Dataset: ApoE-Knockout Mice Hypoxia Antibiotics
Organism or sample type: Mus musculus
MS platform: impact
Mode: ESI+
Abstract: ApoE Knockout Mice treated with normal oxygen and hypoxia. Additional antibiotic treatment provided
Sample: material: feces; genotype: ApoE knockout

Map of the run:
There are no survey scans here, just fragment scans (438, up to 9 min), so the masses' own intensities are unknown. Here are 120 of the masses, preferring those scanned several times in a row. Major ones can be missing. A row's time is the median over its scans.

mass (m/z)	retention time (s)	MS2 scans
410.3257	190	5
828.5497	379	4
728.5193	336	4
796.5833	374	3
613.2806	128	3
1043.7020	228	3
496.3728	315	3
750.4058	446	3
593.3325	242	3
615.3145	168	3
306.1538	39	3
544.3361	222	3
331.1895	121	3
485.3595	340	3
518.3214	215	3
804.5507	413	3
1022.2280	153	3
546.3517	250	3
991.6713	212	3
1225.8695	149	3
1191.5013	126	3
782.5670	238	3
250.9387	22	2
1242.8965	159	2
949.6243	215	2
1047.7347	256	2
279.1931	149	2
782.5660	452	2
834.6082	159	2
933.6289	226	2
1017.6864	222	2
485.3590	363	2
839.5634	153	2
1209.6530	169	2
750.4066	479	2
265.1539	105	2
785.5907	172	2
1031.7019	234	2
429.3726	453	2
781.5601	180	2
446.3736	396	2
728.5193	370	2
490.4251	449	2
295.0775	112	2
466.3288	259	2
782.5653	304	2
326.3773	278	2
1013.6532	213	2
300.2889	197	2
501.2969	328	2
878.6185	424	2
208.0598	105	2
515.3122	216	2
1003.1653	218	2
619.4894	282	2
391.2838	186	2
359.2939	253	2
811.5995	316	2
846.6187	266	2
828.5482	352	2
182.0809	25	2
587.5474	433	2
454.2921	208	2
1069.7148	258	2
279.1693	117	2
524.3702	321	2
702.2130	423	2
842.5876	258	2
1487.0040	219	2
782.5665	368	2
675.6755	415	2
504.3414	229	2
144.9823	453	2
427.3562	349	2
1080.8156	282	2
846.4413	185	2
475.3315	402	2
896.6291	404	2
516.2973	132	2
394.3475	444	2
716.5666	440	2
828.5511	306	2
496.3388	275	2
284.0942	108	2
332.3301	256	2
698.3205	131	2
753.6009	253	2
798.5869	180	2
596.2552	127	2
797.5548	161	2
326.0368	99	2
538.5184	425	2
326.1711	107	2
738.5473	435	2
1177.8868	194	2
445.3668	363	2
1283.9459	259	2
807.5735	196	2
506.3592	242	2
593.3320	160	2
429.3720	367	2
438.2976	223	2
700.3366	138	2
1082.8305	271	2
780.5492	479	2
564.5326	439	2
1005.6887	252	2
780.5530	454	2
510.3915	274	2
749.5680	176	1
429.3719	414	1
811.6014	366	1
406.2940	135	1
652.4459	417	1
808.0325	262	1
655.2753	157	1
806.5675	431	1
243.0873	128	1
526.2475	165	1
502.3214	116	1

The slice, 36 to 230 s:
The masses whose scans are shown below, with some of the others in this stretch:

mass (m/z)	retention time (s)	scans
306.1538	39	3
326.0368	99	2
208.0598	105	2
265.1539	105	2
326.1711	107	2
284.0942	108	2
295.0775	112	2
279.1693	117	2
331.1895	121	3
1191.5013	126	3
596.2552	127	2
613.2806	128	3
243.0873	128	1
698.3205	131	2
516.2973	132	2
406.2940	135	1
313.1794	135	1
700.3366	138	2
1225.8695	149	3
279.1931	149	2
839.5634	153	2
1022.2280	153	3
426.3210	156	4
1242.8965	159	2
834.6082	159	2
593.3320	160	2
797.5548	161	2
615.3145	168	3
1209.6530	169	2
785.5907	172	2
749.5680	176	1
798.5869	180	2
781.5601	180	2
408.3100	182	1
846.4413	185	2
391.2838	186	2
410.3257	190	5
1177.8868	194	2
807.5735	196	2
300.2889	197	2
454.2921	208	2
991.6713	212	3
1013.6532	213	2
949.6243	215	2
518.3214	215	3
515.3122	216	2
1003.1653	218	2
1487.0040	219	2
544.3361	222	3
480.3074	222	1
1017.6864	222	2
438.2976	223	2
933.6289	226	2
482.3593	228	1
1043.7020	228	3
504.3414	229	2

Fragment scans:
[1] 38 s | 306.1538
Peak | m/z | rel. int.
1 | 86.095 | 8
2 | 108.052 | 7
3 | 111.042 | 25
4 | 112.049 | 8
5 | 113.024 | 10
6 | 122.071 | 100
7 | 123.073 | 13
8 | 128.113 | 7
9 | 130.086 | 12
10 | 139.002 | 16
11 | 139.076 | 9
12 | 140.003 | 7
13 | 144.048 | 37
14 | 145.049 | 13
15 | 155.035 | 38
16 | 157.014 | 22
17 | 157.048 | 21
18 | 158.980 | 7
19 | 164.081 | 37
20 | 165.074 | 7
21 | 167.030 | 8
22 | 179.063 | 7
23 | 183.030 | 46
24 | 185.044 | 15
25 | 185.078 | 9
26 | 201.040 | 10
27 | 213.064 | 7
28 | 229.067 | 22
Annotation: Best ion formula, uncertain: C13H24NO7+. A better scan would help confirm this.

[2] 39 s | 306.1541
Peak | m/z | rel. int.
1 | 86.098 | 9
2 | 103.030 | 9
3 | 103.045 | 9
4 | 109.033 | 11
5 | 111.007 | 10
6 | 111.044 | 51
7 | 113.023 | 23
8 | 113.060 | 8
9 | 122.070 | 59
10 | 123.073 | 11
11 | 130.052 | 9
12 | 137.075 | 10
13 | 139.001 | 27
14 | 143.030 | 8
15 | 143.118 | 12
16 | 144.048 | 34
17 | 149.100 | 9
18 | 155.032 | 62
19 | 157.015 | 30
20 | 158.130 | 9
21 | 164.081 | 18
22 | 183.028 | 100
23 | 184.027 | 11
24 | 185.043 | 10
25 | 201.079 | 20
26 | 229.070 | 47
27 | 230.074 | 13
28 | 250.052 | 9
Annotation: Best ion formula, uncertain: C13H24NO7+. Some main peaks are unassigned, so the spectrum may be mixed.

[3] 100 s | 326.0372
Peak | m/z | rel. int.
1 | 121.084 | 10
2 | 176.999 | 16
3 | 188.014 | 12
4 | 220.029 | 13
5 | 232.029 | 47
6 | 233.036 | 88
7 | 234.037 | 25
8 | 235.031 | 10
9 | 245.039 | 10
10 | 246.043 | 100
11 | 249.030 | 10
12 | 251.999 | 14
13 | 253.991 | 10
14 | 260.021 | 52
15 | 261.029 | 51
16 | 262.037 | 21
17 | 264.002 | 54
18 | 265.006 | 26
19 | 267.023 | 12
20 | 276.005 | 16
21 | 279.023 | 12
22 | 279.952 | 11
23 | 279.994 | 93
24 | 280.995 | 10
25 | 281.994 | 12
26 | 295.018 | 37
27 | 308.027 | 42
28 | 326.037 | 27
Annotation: [M+H]+ of C11H11N5O3S2, probably Urothion, CSc1c(C(O)CO)sc2nc3nc(N)[nH]c(=O)c3nc12. (p = 0.77).
Annotated peaks:
  220.029: C10H8N2O2S+•
  233.036: C9H7N5OS+•
  246.043: C10H8N5OS+
  249.030: C9H7N5O2S+•
  251.999: C8H6N5OS2+
  253.991: C8H6N4O2S2+•
  261.029: C10H7N5O2S+•
  262.037: C10H8N5O2S+
  279.023: C10H9N5OS2+•
  279.994: C9H6N5O2S2+
  295.018: C10H9N5O2S2+•
  326.037: precursor
Ranked candidates for C11H11N5O3S2 [M+H]+:
  Urothion, CSc1c(C(O)CO)sc2nc3nc(N)[nH]c(=O)c3nc12: 0.77
  other: 0.23

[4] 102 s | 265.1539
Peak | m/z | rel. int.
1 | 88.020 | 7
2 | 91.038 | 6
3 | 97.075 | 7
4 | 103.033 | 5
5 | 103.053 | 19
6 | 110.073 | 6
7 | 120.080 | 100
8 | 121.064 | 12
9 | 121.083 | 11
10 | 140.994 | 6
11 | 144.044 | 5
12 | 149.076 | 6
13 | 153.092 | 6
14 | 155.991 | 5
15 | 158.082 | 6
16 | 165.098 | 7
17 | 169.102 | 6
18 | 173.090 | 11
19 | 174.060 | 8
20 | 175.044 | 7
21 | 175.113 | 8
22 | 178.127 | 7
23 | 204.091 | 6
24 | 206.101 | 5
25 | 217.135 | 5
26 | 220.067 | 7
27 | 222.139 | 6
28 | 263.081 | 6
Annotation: Likely formula C14H20N2O3 ([M+H]+, ion C14H21N2O3+). (p = 0.84). Likely class: Carboxylic acids and derivatives.
Annotated peaks:
  91.038: C3H7O3+
  97.075: C5H9N2+
  103.053: C8H7+
  120.080: C8H10N+
  121.064: C8H9O+
  144.044: C9H6NO+

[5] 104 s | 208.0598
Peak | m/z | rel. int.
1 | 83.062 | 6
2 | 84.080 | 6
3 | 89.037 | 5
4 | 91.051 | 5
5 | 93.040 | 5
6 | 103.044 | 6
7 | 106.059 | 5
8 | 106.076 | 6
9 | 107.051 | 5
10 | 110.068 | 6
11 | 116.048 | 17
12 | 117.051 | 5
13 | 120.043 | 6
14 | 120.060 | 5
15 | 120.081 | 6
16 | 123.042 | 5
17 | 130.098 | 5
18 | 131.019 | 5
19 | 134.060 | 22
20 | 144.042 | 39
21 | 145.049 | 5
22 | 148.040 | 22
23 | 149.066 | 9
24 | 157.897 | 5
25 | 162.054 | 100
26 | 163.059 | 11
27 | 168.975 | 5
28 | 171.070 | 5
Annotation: The ion is C10H10NO4+. A better scan would help confirm this. (p = 0.98).
Annotated peaks:
  116.048: C8H6N+
  120.081: C8H10N+
  134.060: C8H8NO+
  162.054: C9H8NO2+
Ranked candidates for C10H9NO4 [M+H]+:
  JS-1, O=C(O)C1Cc2cc(O)c(O)cc2C=N1: 0.07
  2-methyl-5,6-dioxo-1,3-dihydroindole-2-carboxylic acid, CC1(C(=O)O)CC2=CC(=O)C(=O)C=C2N1: 0.04
  other: 0.89

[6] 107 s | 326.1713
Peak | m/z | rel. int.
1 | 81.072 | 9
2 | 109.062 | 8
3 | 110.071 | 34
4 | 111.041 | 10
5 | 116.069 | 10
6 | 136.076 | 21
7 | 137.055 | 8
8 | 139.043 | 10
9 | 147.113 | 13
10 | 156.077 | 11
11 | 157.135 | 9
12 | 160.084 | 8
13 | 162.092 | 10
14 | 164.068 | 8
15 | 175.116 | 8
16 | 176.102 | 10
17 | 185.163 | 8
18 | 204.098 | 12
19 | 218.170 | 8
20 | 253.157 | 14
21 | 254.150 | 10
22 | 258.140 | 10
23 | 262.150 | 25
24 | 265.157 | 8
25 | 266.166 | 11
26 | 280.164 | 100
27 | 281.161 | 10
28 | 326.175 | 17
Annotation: Precursor loses CH2O2 to 280.164. Small ions: 110.071 C5H8N3+. Possible markers: 110.071 (histidine immonium). Formula candidates: C15H24N3O5+, score 0.23. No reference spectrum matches.

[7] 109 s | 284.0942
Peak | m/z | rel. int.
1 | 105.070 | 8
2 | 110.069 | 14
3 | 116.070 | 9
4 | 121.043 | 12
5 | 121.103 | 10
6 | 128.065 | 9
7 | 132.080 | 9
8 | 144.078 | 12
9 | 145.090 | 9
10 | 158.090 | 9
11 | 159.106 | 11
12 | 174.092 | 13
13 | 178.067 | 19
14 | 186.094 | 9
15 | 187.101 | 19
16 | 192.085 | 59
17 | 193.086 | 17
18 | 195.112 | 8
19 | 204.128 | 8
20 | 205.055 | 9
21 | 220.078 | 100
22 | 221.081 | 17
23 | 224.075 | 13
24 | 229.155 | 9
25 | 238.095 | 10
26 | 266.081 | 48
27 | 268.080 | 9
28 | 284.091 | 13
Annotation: Precursor loses CH2O2 + H2O to 220.078. Small ions: 132.080 C9H10N+, 116.070 C5H10NO2+. Formula: undetermined. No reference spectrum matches.

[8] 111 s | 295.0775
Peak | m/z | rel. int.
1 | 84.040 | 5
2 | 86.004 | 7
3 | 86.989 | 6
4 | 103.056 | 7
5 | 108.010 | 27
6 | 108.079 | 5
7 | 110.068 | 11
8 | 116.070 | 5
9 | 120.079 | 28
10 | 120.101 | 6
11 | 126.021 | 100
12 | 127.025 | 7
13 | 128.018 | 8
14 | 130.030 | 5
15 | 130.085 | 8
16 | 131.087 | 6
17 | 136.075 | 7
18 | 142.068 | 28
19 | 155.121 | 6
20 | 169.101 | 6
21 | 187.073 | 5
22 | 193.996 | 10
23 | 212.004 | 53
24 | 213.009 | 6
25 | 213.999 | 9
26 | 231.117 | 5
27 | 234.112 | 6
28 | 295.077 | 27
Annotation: Likely formula C10H18N2O4S2 ([M+H]+, ion C10H19N2O4S2+). A better scan would help confirm this. (p = 0.75).
Annotated peaks:
  86.989: C3H3OS+
  108.010: C2H6NO2S+
  116.070: C5H10NO2+
  120.079: C8H10N+
  120.101: C5H14NO2+
  130.085: C6H12NO2+
  136.075: C8H10NO+
  142.068: C7H12NS+
  193.996: C8H6N2S2+•
  212.004: C5H10NO4S2+
  295.077: precursor
Ranked candidates for C10H18N2O4S2 [M+H]+:
  CCC(C)C1=NC(C(=O)NCCS(=O)(=O)O)CS1: 0.34
  other: 0.66

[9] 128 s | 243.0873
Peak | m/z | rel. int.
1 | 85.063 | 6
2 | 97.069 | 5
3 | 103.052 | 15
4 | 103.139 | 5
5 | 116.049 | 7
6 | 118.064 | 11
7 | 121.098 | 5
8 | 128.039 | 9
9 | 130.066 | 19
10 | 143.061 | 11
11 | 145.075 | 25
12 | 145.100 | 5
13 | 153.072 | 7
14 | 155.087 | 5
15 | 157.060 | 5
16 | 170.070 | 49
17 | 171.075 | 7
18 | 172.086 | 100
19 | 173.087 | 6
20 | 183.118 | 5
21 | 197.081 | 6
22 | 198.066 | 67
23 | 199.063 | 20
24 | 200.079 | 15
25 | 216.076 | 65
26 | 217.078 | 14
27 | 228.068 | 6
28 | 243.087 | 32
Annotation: [M+H]+ of C12H10N4O2. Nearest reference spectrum lumichrome, Cc1cc2nc3[nH]c(=O)[nH]c(=O)c3nc2cc1C; the fit is partial, so an isomer is as likely. Belongs to Organoheterocyclic compounds / Pteridines and derivatives.
Annotated peaks:
  118.064: C8H8N+
  145.075: C9H9N2+
  170.070: C10H8N3+
  172.086: C10H10N3+
  197.081: C11H9N4+
  198.066: C11H8N3O+
  216.076: C11H10N3O2+
  243.087: precursor

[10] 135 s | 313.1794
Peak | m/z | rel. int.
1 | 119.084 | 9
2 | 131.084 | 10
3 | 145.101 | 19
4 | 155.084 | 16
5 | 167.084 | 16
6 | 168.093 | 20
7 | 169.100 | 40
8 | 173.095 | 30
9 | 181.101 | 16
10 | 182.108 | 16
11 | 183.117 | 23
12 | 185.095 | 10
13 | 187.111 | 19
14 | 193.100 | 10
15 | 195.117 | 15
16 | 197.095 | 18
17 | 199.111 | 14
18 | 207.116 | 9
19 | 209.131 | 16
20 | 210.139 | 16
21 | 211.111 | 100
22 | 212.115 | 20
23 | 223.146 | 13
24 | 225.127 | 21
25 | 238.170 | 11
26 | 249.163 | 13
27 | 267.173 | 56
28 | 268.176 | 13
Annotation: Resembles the [M+H-H2O]+ spectrum of 9-hydroxy-1,4a-dimethyl-7-propan-2-yl-2,3,4,9,10,10a-hexahydrophenanthrene-1-carboxylic acid (CC(C)c1ccc2c(c1)C(O)CC1C(C)(C(=O)O)CCCC21C, m/z 299.2006); the precursor differs by +O -H2. That gives C20H25O3+. The formula is firmer than the structure.
Annotated peaks:
  131.084: C10H11+
  145.101: C11H13+
  155.084: C12H11+
  167.084: C13H11+
  168.093: C13H12+•
  169.100: C13H13+
  173.095: C12H13O+
  181.101: C14H13+
  182.108: C14H14+•
  183.117: C14H15+
  185.095: C13H13O+
  187.111: C13H15O+
  195.117: C15H15+
  197.095: C14H13O+
  199.111: C14H15O+
  209.131: C16H17+
  210.139: C16H18+•
  211.111: C15H15O+
  225.127: C16H17O+
  267.173: C19H23O+

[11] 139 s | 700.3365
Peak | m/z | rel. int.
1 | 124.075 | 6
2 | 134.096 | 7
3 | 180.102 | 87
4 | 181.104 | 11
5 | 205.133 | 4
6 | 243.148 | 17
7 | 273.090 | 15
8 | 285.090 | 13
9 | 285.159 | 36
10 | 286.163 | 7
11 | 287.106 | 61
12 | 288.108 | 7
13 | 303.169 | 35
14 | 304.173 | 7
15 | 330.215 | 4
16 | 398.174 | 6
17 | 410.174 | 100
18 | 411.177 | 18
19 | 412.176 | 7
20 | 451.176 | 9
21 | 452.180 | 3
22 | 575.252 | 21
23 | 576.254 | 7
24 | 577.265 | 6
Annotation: Likely formula C35H49N5O8S ([M+H]+, ion C35H50N5O8S+). (p = 0.92). Likely class: Tetrapyrroles and derivatives.
Annotated peaks:
  124.075: C7H10NO+
  134.096: C9H12N+
  180.102: C10H14NO2+
  243.148: C15H19N2O+
  285.090: C20H13O2+
  303.169: C17H23N2O3+
  330.215: C19H28N3O2+
  575.252: C28H39N4O7S+
Ranked candidates for C35H49N5O8S [M+H]+:
  CCC1=C(C)C(Cc2[nH]c(Cc3[nH]c(CC4NC(=O)C(C)=C4CC)c(C)c3CCC(=O)O)c(CCC(=O)NCCS(=O)(=O)O)c2C)NC1=O (in silico): 0.06
  CCC1=C(C)C(Cc2[nH]c(Cc3[nH]c(CC4NC(=O)C(C)=C4CC)c(C)c3CCC(=O)NCCS(=O)(=O)O)c(CCC(=O)O)c2C)NC1=O (in silico): 0.05
  other: 0.89

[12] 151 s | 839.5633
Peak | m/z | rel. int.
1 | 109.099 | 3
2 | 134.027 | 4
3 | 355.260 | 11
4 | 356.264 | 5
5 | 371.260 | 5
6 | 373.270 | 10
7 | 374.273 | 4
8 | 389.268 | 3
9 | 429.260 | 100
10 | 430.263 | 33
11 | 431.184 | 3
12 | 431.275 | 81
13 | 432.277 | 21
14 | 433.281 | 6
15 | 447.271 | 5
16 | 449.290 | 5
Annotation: The ion is C48H80NaO10+. (p = 1.00). Likely class: Steroids and steroid derivatives.
Annotated peaks:
  355.260: C22H36NaO2+
  373.270: C22H38NaO3+
  431.275: C24H40NaO5+

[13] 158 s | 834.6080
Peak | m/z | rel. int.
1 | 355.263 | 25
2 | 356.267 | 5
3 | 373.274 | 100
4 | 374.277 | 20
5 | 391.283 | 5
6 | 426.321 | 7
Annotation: The ion is C48H84NO10+. (p = 0.97). Likely class: Steroids and steroid derivatives.
Annotated peaks:
  355.263: C24H35O2+
  373.274: C27H35N+•
  391.283: C24H39O4+
  426.321: C24H44NO5+

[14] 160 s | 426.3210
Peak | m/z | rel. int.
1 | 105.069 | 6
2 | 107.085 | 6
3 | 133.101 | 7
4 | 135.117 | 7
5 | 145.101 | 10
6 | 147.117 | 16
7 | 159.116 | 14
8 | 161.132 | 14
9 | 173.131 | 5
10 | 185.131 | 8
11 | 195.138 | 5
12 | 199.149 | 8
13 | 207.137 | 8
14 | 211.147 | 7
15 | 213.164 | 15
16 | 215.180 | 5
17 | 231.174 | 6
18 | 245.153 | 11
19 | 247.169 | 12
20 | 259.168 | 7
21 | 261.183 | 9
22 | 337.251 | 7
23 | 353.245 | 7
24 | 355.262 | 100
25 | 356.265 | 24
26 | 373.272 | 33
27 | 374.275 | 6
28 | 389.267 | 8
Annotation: [M+NH4]+ of C24H40O5. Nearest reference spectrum cholic acid, C12(C)CCC(O)CC1CC(O)C1C2CC(O)C2(C)C(C(C)CCC(=O)O)CCC12; the fit is partial, so an isomer is as likely. (Lipids and lipid-like molecules / Steroids and steroid derivatives).
Annotated peaks:
  105.069: C8H9+
  107.085: C8H11+
  133.101: C10H13+
  135.117: C10H15+
  145.101: C11H13+
  147.117: C11H15+
  159.116: C12H15+
  161.132: C12H17+
  185.131: C14H17+
  207.137: C13H19O2+
  211.147: C16H19+
  337.251: C24H33O+
  355.262: C24H35O2+
  373.272: C24H37O3+

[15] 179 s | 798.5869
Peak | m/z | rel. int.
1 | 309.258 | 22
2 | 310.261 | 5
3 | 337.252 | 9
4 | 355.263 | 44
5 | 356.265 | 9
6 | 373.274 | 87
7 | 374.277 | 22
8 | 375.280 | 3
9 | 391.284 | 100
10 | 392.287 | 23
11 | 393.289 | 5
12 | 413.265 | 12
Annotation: The ion is C48H80NO8+. This ion alone may not settle the call. (p = 0.98).
Annotated peaks:
  337.252: C24H33O+
  355.263: C24H35O2+
  373.274: C27H35N+•
  391.284: C27H37NO+•

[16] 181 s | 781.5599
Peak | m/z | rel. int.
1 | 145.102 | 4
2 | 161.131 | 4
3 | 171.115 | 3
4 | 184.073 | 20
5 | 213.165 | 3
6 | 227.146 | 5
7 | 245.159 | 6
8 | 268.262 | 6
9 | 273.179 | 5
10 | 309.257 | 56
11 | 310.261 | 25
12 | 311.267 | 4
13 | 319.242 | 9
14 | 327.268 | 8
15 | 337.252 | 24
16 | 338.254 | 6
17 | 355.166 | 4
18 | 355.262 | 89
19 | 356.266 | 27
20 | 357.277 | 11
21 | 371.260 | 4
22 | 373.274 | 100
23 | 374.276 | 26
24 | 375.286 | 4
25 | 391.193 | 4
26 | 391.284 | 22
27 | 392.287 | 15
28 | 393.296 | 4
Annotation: The ion is C48H77O8+. (p = 1.00). Likely class: Steroids and steroid derivatives.
Annotated peaks:
  309.257: C23H33+
  327.268: C23H35O+
  337.252: C24H33O+
  355.262: C24H35O2+
  357.277: C24H37O2+
  373.274: C24H37O3+
  391.284: C24H39O4+

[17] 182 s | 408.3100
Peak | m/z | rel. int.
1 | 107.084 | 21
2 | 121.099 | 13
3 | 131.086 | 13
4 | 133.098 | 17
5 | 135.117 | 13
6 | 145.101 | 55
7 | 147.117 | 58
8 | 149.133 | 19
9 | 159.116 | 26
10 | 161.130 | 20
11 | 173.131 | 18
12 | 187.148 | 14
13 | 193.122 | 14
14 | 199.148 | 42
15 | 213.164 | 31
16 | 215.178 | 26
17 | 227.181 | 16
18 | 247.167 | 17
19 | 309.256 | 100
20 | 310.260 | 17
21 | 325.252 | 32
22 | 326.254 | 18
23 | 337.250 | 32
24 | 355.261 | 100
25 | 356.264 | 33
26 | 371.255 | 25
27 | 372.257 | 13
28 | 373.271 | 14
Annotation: Tentatively 12-Ketolithocholic acid, CC(CCC(=O)O)C1CCC2C3CCC4CC(O)CCC4(C)C3CC(=O)C12C (C24H38O4, [M+NH4]+). (p = 0.54). Likely class: Steroids and steroid derivatives.
Annotated peaks:
  131.086: C10H11+
  135.117: C10H15+
  145.101: C11H13+
  159.116: C12H15+
  173.131: C13H17+
  199.148: C15H19+
  215.178: C16H23+
  309.256: C23H33+
  325.252: C23H33O+
  337.250: C24H33O+
  355.261: C24H35O2+
  373.271: C24H37O3+
Ranked candidates for C24H38O4 [M+NH4]+:
  12-Ketolithocholic acid, CC(CCC(=O)O)C1CCC2C3CCC4CC(O)CCC4(C)C3CC(=O)C12C: 0.54
  7beta-Hydroxy-12-oxo-5beta-cholan-24-oic Acid, CC(CCC(=O)O)C1CCC2C3C(O)CC4CCCCC4(C)C3CC(=O)C12C: 0.07
  3a,7k-chenodeoxy-cholic-acid, CC(CCC(=O)O)C1CCC2C3C(=O)CC4CC(O)CCC4(C)C3CCC12C: 0.06
  other: 0.33

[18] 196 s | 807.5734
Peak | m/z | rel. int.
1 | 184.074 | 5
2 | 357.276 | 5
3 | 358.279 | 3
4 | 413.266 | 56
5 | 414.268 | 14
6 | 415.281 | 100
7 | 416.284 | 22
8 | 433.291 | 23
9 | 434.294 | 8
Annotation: The ion is C48H80NaO8+. (p = 1.00). Likely class: Steroids and steroid derivatives.
Annotated peaks:
  357.276: C24H37O2+

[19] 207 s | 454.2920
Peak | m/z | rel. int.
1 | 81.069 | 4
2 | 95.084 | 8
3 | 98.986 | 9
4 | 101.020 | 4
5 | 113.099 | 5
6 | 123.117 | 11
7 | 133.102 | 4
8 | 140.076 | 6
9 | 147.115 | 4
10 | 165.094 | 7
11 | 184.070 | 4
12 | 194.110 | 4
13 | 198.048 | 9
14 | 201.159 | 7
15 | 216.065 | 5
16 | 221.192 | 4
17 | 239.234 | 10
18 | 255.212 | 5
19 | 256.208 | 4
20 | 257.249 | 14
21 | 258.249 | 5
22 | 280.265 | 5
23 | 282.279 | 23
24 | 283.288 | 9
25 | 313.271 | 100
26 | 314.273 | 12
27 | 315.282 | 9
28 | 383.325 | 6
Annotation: Lipid: LPE 16:0 (C21H44NO7P, [M+H]+).
Annotated peaks:
  81.069: C6H9+
  123.117: C9H15+
  282.279: C18H36NO+
  313.271: C19H37O3+

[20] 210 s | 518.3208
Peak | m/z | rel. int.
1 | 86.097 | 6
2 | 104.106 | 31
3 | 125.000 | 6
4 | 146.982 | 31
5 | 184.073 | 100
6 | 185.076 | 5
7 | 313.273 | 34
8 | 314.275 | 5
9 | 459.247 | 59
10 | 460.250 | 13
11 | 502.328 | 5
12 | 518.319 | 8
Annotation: The ion is C24H50NNaO7P+. (p = 1.00). Likely class: Glycerophospholipids.
Annotated peaks:
  86.097: C5H12N+
  104.106: C5H14NO+
  146.982: C2H5NaO4P+
  313.273: C19H37O3+
  459.247: C21H41NaO7P+
  518.319: precursor

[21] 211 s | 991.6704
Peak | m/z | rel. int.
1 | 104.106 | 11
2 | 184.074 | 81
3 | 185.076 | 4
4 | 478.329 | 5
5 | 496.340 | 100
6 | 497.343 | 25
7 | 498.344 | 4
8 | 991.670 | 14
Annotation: The ion is C48H101N2O14P2+. (p = 0.98). Likely class: Glycerophospholipids.
Annotated peaks:
  104.106: C5H14NO+
  496.340: C31H46NO4+
  991.670: precursor

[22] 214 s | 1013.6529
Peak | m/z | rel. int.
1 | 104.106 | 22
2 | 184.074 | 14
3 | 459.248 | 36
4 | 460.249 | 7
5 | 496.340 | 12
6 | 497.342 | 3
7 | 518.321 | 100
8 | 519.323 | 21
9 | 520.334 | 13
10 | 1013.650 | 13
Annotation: The ion is C48H100N2NaO14P2+. (p = 0.99). Likely class: Glycerophospholipids.
Annotated peaks:
  104.106: C5H14NO+
  496.340: C31H46NO4+

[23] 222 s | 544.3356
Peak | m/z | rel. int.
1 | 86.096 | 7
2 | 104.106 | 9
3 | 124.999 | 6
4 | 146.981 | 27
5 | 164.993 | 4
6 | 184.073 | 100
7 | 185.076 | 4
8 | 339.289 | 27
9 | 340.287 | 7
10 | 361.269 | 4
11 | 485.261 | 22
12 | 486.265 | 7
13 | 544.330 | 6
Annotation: The ion is C26H52NNaO7P+. (p = 0.95). Likely class: Glycerophospholipids.
Annotated peaks:
  86.096: C5H12N+
  104.106: C5H14NO+
  146.981: C2H5NaO4P+
  485.261: C23H43NaO7P+
  544.330: precursor

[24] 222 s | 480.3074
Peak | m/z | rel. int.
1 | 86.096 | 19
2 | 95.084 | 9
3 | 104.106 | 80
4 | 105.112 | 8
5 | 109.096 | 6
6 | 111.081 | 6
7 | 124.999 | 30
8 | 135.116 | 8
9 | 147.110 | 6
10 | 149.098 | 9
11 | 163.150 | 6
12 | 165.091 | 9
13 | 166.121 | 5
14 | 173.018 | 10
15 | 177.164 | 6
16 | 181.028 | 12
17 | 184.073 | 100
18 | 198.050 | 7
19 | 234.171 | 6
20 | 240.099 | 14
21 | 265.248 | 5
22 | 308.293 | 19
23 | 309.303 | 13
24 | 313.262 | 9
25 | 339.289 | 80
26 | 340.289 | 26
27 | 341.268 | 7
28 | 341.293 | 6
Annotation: The ion is C23H47NO7P+. (p = 1.00). Likely class: Glycerophospholipids.
Annotated peaks:
  86.096: C5H12N+
  95.084: C7H11+
  104.106: C5H14NO+
  111.081: C7H11O+
  124.999: C2H6O4P+
  135.116: C10H15+
  165.091: C10H13O2+
  166.121: C10H16NO+
  177.164: C13H21+
  240.099: C8H19NO5P+
  308.293: C20H38NO+
  341.268: C20H37O4+

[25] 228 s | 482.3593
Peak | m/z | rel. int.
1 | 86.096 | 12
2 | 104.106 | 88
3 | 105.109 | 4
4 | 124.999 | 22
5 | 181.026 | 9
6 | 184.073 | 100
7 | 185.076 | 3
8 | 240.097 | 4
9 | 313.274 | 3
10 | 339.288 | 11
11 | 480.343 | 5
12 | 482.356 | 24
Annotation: [M+H]+ of C24H52NO6P. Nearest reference: LPC O-16:0; the fit is partial. Class: ether lysophosphatidylcholine.
Annotated peaks:
  86.096: C5H12N+
  104.106: C5H14NO+
  124.999: C2H6O4P+
  482.356: precursor

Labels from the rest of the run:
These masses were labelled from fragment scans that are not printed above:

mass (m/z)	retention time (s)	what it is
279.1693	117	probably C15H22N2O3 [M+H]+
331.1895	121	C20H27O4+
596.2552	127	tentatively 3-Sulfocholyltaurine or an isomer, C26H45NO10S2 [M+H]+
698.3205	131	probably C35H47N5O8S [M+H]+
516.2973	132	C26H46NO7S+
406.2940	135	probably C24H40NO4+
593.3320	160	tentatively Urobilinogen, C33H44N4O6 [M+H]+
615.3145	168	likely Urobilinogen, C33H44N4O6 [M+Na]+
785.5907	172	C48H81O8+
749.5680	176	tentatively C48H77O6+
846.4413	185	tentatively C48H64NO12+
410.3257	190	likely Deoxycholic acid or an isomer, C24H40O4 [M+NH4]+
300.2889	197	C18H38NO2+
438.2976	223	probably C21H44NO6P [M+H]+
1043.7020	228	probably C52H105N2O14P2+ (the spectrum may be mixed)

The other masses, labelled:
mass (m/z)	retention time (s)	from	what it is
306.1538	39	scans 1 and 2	tentatively C13H24NO7+
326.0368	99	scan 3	likely Urothion, C11H11N5O3S2 [M+H]+
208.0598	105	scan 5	probably C10H10NO4+
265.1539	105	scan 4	probably C14H20N2O3 [M+H]+
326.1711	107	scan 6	no label
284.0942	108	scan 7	no label
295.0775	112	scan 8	probably C10H18N2O4S2 [M+H]+
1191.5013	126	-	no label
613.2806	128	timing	probably [M+NH4]+ of the molecule that gives 596.2552 (tentatively 3-Sulfocholyltaurine or an isomer)
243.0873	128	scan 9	tentatively lumichrome or an isomer, C12H10N4O2 [M+H]+
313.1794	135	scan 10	C20H25O3+
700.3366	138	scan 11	probably C35H49N5O8S [M+H]+
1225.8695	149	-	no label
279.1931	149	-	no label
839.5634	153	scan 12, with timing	probably [2M+Na]+ of the molecule that gives 426.3210 (tentatively cholic acid or an isomer)
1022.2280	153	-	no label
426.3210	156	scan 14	tentatively cholic acid or an isomer, C24H40O5 [M+NH4]+
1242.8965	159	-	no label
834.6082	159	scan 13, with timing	probably [2M+NH4]+ of the molecule that gives 426.3210 (tentatively cholic acid or an isomer)
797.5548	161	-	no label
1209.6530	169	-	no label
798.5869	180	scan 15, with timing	probably [2M+NH4]+ of the molecule that gives 408.3100 (tentatively 12-Ketolithocholic acid)
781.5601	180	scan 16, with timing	probably [2M+H]+ of the molecule that gives 408.3100 (tentatively 12-Ketolithocholic acid)
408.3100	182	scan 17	tentatively 12-Ketolithocholic acid, C24H38O4 [M+NH4]+
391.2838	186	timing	probably [M+H]+ of the molecule that gives 408.3100 (tentatively 12-Ketolithocholic acid)
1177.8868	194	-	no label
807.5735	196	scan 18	C48H80NaO8+
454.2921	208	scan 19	LPE 16:0, C21H44NO7P [M+H]+
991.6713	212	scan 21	C48H101N2O14P2+
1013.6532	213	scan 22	C48H100N2NaO14P2+
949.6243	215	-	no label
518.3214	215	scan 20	C24H50NNaO7P+
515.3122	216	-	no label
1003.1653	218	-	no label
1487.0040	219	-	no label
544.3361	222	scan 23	C26H52NNaO7P+
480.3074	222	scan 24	C23H47NO7P+
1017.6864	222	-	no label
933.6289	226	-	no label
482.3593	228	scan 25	tentatively LPC O-16:0 or an isomer, C24H52NO6P [M+H]+
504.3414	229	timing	probably [M+Na]+ of the molecule that gives 482.3593 (tentatively LPC O-16:0 or an isomer)

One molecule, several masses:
- At 127 s, 2 masses probably come from one molecule, tentatively 3-Sulfocholyltaurine or an isomer (C26H45NO10S2): 596.2552 [M+H]+ and 613.2806 [M+NH4]+.
- At 156 s, 3 masses probably come from one molecule, tentatively cholic acid or an isomer (C24H40O5): 426.3210 [M+NH4]+, 839.5634 [2M+Na]+ and 834.6082 [2M+NH4]+.
- At 182 s, 4 masses probably come from one molecule, tentatively 12-Ketolithocholic acid (C24H38O4): 408.3100 [M+NH4]+, 391.2838 [M+H]+, 781.5601 [2M+H]+ and 798.5869 [2M+NH4]+.
- At 228 s, 2 masses probably come from one molecule, tentatively LPC O-16:0 or an isomer (C24H52NO6P): 482.3593 [M+H]+ and 504.3414 [M+Na]+.